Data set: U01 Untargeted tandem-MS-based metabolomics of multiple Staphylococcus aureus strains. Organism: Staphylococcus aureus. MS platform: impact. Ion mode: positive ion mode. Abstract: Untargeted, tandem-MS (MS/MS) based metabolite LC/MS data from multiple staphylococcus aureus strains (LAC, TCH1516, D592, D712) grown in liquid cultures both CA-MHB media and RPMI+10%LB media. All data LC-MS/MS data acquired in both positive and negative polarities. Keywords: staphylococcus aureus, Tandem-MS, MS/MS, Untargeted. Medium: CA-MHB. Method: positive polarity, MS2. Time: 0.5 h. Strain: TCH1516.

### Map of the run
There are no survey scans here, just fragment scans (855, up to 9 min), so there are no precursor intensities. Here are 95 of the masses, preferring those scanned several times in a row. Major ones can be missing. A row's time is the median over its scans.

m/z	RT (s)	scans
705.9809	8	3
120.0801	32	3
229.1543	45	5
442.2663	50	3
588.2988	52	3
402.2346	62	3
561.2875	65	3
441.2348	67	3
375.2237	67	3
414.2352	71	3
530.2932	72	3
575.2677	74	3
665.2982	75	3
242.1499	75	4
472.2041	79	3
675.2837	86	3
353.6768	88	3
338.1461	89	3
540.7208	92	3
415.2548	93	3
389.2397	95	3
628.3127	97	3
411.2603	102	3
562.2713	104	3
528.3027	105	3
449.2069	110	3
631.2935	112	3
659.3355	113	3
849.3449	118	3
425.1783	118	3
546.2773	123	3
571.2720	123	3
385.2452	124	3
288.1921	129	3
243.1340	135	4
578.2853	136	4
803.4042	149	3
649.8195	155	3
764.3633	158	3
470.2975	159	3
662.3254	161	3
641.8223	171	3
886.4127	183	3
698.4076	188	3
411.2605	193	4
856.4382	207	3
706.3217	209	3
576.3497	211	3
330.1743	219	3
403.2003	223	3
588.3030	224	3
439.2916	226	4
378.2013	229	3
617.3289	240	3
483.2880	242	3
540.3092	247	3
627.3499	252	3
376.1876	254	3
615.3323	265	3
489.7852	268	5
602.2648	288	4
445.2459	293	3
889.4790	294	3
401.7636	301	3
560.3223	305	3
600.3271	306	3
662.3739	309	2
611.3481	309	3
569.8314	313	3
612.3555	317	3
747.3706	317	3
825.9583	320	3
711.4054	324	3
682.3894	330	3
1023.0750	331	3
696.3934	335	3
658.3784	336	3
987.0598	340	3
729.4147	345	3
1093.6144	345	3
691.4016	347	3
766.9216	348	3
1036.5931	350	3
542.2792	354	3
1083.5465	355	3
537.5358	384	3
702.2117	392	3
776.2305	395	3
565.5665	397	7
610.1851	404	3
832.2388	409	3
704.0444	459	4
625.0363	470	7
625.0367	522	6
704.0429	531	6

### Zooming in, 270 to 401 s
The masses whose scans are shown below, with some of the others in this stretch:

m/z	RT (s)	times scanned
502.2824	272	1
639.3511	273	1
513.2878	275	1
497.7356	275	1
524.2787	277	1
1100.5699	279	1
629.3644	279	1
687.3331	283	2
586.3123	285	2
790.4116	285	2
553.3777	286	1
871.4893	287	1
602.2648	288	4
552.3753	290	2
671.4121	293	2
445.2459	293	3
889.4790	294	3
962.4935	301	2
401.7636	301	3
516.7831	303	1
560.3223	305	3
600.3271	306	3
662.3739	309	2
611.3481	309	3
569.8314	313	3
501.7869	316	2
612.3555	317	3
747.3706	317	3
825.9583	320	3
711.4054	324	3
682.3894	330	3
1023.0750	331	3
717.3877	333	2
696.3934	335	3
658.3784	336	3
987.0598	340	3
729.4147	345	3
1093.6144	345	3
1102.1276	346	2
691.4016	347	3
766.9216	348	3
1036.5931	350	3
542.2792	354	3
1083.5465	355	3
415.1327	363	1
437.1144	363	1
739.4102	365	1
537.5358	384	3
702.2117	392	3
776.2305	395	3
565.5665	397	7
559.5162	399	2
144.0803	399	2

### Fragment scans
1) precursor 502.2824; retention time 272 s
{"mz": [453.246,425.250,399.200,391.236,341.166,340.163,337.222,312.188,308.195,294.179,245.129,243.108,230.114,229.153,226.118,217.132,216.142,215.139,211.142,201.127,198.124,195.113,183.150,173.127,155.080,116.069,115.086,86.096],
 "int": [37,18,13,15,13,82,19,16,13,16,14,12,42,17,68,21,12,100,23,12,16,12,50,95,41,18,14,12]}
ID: Low-mass fragments fit 116.069 C5H10NO2+, 115.086 C5H11N2O+, 86.096 C5H12N+.

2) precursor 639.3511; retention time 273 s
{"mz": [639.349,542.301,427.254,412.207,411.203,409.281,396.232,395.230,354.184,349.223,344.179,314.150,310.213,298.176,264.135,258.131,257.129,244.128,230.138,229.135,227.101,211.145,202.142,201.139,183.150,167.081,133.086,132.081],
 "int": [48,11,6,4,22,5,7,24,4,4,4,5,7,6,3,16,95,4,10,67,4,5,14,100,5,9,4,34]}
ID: Ion C33H47N6O7+, likely [M+H]+ of C33H46N6O7; structure open. Confidence 0.80.
Annotated peaks:
  132.081 C9H10N+
  167.081 C8H11N2O2+
  201.139 C13H17N2+
  211.145 C11H19N2O2+
  244.128 C10H18N3O4+
  257.129 C15H17N2O2+
  344.179 C15H26N3O6+
  354.184 C25H24NO+
  411.203 C22H27N4O4+
  639.349 precursor

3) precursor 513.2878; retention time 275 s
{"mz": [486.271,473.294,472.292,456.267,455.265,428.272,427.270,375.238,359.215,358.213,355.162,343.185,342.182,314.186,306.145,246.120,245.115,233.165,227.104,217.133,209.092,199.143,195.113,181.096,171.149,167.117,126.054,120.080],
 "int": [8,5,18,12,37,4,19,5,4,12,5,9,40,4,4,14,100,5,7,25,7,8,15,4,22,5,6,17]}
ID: Low-mass fragments fit 171.149 C9H19N2O+, 120.080 C8H10N+. Commonly read as 120.080 (phenylalanine immonium), though other structures fit.

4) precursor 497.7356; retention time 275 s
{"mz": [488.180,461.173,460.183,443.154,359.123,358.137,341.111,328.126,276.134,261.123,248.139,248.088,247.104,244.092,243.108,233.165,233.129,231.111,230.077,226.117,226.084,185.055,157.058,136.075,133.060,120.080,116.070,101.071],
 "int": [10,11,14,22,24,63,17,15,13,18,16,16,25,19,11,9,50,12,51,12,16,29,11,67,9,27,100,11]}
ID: Low-mass fragments fit 116.070 C5H10NO2+, 101.071 C4H9N2O+.

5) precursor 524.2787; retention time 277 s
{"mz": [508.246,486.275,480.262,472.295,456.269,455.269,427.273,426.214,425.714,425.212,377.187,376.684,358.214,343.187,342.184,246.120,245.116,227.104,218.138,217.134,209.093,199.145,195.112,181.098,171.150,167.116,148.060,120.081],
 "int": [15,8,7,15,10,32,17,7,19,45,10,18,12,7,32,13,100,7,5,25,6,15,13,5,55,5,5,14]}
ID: Low-mass fragments fit 171.150 C9H19N2O+, 120.081 C8H10N+.

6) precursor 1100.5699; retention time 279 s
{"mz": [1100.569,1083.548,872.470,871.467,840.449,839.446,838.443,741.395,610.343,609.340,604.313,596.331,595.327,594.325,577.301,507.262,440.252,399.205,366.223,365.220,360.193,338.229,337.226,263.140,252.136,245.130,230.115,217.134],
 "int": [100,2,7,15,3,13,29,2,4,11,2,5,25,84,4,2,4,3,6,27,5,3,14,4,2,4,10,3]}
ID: The ion is C55H78N11O13+. Confidence 0.98. Likely class: Carboxylic acids and derivatives.
Annotated peaks:
  337.226 C22H29N2O+
  1100.569 precursor

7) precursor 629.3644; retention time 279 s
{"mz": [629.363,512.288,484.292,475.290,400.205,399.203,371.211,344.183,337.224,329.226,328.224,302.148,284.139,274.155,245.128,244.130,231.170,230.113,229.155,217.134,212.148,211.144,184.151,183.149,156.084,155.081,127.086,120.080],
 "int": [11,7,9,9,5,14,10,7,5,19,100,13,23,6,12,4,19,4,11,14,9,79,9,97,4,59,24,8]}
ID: [M+H]+ of C32H48N6O7; a weak lead is CCC(C)C(NC(=O)C1CCCN1C(=O)C(Cc1ccccc1)NC(=O)C1CCCN1C(=O)CN)C(=O)NC(C(=O)O)C(C)C or something close to it. Confidence 0.52. Likely class: Polypeptides.
Annotated peaks:
  120.080 C8H10N+
  127.086 C6H11N2O+
  155.081 C7H11N2O2+
  183.149 C10H19N2O+
  211.144 C11H19N2O2+
  217.134 C13H17N2O+
  230.113 C9H16N3O4+
  231.170 C11H23N2O3+
  245.128 C14H17N2O2+
  274.155 C15H20N3O2+
  284.139 C16H18N3O2+
  302.148 C16H20N3O3+
  399.203 C21H27N4O4+
  629.363 precursor
Structure candidates for C32H48N6O7 [M+H]+, most likely first:
  CCC(C)C(NC(=O)C1CCCN1C(=O)C(Cc1ccccc1)NC(=O)C1CCCN1C(=O)CN)C(=O)NC(C(=O)O)C(C)C, p=0.42
  CC(C)CC(NC(=O)C1CCCN1C(=O)C(Cc1ccccc1)NC(=O)C1CCCN1C(=O)CN)C(=O)NC(C(=O)O)C(C)C (in silico), p=0.07
  other, p=0.51

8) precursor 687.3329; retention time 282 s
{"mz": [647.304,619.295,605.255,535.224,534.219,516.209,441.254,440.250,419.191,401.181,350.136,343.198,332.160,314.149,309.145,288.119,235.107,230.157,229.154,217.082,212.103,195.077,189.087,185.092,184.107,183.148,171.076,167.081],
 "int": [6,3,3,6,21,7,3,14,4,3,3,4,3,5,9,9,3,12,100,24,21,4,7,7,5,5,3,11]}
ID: No annotation.

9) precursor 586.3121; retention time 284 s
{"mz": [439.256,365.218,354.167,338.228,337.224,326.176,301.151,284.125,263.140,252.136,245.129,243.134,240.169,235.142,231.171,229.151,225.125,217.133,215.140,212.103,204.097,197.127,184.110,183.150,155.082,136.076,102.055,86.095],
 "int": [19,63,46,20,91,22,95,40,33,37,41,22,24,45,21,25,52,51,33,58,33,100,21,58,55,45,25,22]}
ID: Low-mass fragments fit 102.055 C4H8NO2+, 86.095 C5H12N+. Commonly read as 86.095 (leucine or isoleucine immonium), though other structures fit.

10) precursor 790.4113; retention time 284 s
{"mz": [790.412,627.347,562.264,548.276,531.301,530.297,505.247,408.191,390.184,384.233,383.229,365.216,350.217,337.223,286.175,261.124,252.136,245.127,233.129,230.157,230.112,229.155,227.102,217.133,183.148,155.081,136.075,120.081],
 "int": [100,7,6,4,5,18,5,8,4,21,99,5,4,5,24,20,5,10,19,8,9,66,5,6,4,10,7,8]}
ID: Likely CCC(C)C(NC(=O)C1CCCN1C(=O)CNC(=O)C1CCCN1C(=O)C(Cc1ccccc1)NC(=O)C1CCCN1C(=O)C(N)Cc1ccc(O)cc1)C(=O)O or a close isomer (C41H55N7O9, [M+H]+). Confidence 0.71.
Annotated peaks:
  120.081 C8H10N+
  136.075 C8H10NO+
  155.081 C7H11N2O2+
  183.148 C10H19N2O+
  217.133 C13H17N2O+
  229.155 C11H21N2O3+
  233.129 C13H17N2O2+
  245.127 C14H17N2O2+
  261.124 C14H17N2O3+
  790.412 precursor

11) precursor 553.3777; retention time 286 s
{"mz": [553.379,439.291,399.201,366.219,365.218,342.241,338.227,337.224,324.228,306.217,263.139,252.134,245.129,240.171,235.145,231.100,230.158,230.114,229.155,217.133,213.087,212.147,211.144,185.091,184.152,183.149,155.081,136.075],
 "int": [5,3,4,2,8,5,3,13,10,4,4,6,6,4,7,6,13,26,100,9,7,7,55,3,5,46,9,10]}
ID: Ion C28H50N5O6+, likely [M+H]+ of C28H49N5O6; structure open. What was isolated is the M+1 isotope of that ion. Confidence 0.82.

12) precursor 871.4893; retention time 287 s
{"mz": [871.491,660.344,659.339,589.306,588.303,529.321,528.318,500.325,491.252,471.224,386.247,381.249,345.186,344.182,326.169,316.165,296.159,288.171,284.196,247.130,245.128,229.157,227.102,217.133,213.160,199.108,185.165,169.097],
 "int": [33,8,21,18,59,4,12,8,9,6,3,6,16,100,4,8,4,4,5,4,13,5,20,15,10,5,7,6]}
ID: Ion C43H67N8O11+, likely [M+H]+ of C43H66N8O11; structure open. Confidence 0.76.
Annotated peaks:
  169.097 C8H13N2O2+
  185.165 C10H21N2O+
  199.108 C9H15N2O3+
  213.160 C11H21N2O2+
  217.133 C13H17N2O+
  229.157 C16H21O+
  245.128 C14H17N2O2+
  284.196 C14H26N3O3+
  316.165 C17H22N3O3+
  871.491 precursor

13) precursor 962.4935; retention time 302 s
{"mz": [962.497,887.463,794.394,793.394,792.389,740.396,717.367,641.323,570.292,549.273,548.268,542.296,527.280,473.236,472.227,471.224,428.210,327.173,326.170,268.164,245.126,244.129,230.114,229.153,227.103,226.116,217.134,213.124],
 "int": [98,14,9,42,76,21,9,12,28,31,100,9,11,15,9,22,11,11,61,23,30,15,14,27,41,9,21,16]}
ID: Ion C48H68N9O12+, likely [M+H]+ of C48H67N9O12; structure open. Confidence 0.83.
Annotated peaks:
  213.124 C10H17N2O3+
  217.134 C13H17N2O+
  887.463 C46H63N8O10+ (C2H5NO2 lost)
  962.497 precursor
Structure candidates for C48H67N9O12 [M+H]+, most likely first:
  CC(NC(=O)C(N)C(C)C)C(=O)N1CCCC1C(=O)NC(Cc1ccccc1)C(=O)N1CCCC1C(=O)NC(CCC(=O)O)C(=O)NC(C(=O)NC(Cc1ccccc1)C(=O)NCC(=O)O)C(C)C (in silico), p=0.14
  other, p=0.86

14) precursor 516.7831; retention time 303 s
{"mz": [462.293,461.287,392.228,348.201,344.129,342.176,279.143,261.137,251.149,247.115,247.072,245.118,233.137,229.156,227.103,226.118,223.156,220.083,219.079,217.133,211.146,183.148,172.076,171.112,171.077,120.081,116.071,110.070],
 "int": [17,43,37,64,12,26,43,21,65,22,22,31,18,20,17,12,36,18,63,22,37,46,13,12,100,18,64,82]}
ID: Low-mass fragments fit 120.081 C8H10N+, 116.071 C5H10NO2+. Commonly read as 120.081 (phenylalanine immonium), though other structures fit.

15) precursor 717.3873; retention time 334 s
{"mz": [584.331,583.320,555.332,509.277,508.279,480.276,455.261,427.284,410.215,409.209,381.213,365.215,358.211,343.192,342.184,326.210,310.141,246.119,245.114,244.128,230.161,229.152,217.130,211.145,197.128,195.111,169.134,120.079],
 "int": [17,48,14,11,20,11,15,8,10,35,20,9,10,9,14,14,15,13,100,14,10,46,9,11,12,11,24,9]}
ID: Mass differences fit C6H10O5 to 555.332. Low-mass fragments fit 169.134 C9H17N2O+.

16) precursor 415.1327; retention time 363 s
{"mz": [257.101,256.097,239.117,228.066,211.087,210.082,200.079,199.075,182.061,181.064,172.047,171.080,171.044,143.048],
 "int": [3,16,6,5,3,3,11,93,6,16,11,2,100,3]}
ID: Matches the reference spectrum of nafcillin. Formula C21H22N2O5S, ion [M+H]+, structure CCOc1ccc2ccccc2c1C(=O)NC1C(=O)N2C1SC(C)(C)C2C(=O)O. Compound class: Carboxylic acids and derivatives.
Annotated peaks:
  143.048 C10H7O+
  182.061 C9H12NOS+
  211.087 C13H11N2O+
  239.117 C15H15N2O+

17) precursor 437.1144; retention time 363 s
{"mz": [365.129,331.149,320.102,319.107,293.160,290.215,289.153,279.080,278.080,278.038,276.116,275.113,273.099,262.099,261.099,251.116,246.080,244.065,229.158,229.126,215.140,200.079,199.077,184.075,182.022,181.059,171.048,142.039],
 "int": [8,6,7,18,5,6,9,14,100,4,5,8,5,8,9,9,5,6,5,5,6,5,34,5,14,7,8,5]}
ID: Comes out with scan 16, and together they fit one molecule, C21H22N2O5S, as [M+H]+ there and [M+Na]+ here. Likely nafcillin, CCOc1ccc2ccccc2c1C(O)=NC1C(=O)N2C1SC(C)(C)C2C(=O)O (C21H22N2O5S, [M+Na]+). Confidence 0.70.
Annotated peaks:
  199.077 C10H15O2S+
  246.080 C10H16NO4S+
  275.113 C16H16N2NaO+
Structure candidates for C21H22N2O5S [M+Na]+, most likely first:
  nafcillin, CCOc1ccc2ccccc2c1C(O)=NC1C(=O)N2C1SC(C)(C)C2C(=O)O, p=0.70
  CCOc1ccc2ccccc2c1NC(=O)C1C(=O)N2C1SC(C)(C)C2C(=O)O, p=0.07
  other, p=0.23

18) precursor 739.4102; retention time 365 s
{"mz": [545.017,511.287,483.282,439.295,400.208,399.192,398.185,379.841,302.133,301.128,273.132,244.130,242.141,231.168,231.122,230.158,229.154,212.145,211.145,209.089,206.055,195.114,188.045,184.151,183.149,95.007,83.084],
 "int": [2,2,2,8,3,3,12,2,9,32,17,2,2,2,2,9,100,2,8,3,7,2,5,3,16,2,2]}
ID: Ion C37H55N8O8+, likely [M+H]+ of C37H54N8O8; structure open. Confidence 0.78.
Annotated peaks:
  183.149 C10H19N2O+
  188.045 C9H6N3O2+
  206.055 C9H8N3O3+
  211.145 C11H19N2O2+
  229.154 C11H21N2O3+

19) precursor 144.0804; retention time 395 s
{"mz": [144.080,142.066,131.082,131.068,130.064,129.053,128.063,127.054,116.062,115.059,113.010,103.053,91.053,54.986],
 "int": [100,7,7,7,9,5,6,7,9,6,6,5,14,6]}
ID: The ion is C10H10N+.

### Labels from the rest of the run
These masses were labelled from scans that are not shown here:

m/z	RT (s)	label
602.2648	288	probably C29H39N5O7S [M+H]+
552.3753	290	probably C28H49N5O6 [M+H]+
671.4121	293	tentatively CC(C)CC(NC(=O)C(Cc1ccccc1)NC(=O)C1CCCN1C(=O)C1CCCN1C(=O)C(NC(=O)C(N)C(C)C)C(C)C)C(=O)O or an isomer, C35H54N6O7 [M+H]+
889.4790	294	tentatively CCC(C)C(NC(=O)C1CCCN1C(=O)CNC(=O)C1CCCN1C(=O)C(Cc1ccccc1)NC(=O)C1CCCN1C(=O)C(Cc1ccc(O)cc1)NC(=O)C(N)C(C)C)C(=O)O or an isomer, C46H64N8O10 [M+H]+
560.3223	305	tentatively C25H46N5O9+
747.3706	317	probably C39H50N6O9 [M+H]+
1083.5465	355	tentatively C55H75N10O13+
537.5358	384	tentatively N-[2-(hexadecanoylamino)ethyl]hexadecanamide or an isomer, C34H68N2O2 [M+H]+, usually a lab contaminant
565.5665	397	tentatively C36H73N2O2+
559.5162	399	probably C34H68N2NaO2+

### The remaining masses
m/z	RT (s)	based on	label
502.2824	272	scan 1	unassigned
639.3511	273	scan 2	probably C33H46N6O7 [M+H]+
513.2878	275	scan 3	unassigned
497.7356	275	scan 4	unassigned
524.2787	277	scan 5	unassigned
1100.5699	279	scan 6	C55H78N11O13+
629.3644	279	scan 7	tentatively CCC(C)C(NC(=O)C1CCCN1C(=O)C(Cc1ccccc1)NC(=O)C1CCCN1C(=O)CN)C(=O)NC(C(=O)O)C(C)C or an isomer, C32H48N6O7 [M+H]+
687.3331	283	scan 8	unassigned
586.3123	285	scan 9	unassigned
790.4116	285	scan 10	likely CCC(C)C(NC(=O)C1CCCN1C(=O)CNC(=O)C1CCCN1C(=O)C(Cc1ccccc1)NC(=O)C1CCCN1C(=O)C(N)Cc1ccc(O)cc1)C(=O)O or an isomer, C41H55N7O9 [M+H]+
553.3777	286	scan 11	perhaps an isotope peak of C28H50N5O6+
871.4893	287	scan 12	probably C43H66N8O11 [M+H]+
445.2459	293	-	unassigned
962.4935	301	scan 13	probably C48H67N9O12 [M+H]+
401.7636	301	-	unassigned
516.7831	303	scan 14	unassigned
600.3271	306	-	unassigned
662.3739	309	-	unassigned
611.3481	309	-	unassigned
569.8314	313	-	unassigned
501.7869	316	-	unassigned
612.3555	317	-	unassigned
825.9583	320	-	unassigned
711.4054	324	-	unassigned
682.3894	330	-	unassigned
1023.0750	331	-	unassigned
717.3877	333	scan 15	unassigned
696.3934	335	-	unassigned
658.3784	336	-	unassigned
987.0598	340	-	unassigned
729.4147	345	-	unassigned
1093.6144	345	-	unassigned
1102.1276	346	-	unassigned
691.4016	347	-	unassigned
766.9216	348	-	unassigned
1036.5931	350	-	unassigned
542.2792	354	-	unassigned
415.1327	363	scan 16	putatively nafcillin, C21H22N2O5S [M+H]+
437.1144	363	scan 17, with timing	probably [M+Na]+ of the molecule that gives 415.1327 (putatively nafcillin)
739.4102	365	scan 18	probably C37H54N8O8 [M+H]+
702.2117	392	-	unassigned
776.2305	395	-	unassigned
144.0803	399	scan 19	probably C10H10N+

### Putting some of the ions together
- At 363 s, 2 masses probably come from one molecule, putatively nafcillin (C21H22N2O5S): 415.1327 [M+H]+ and 437.1144 [M+Na]+.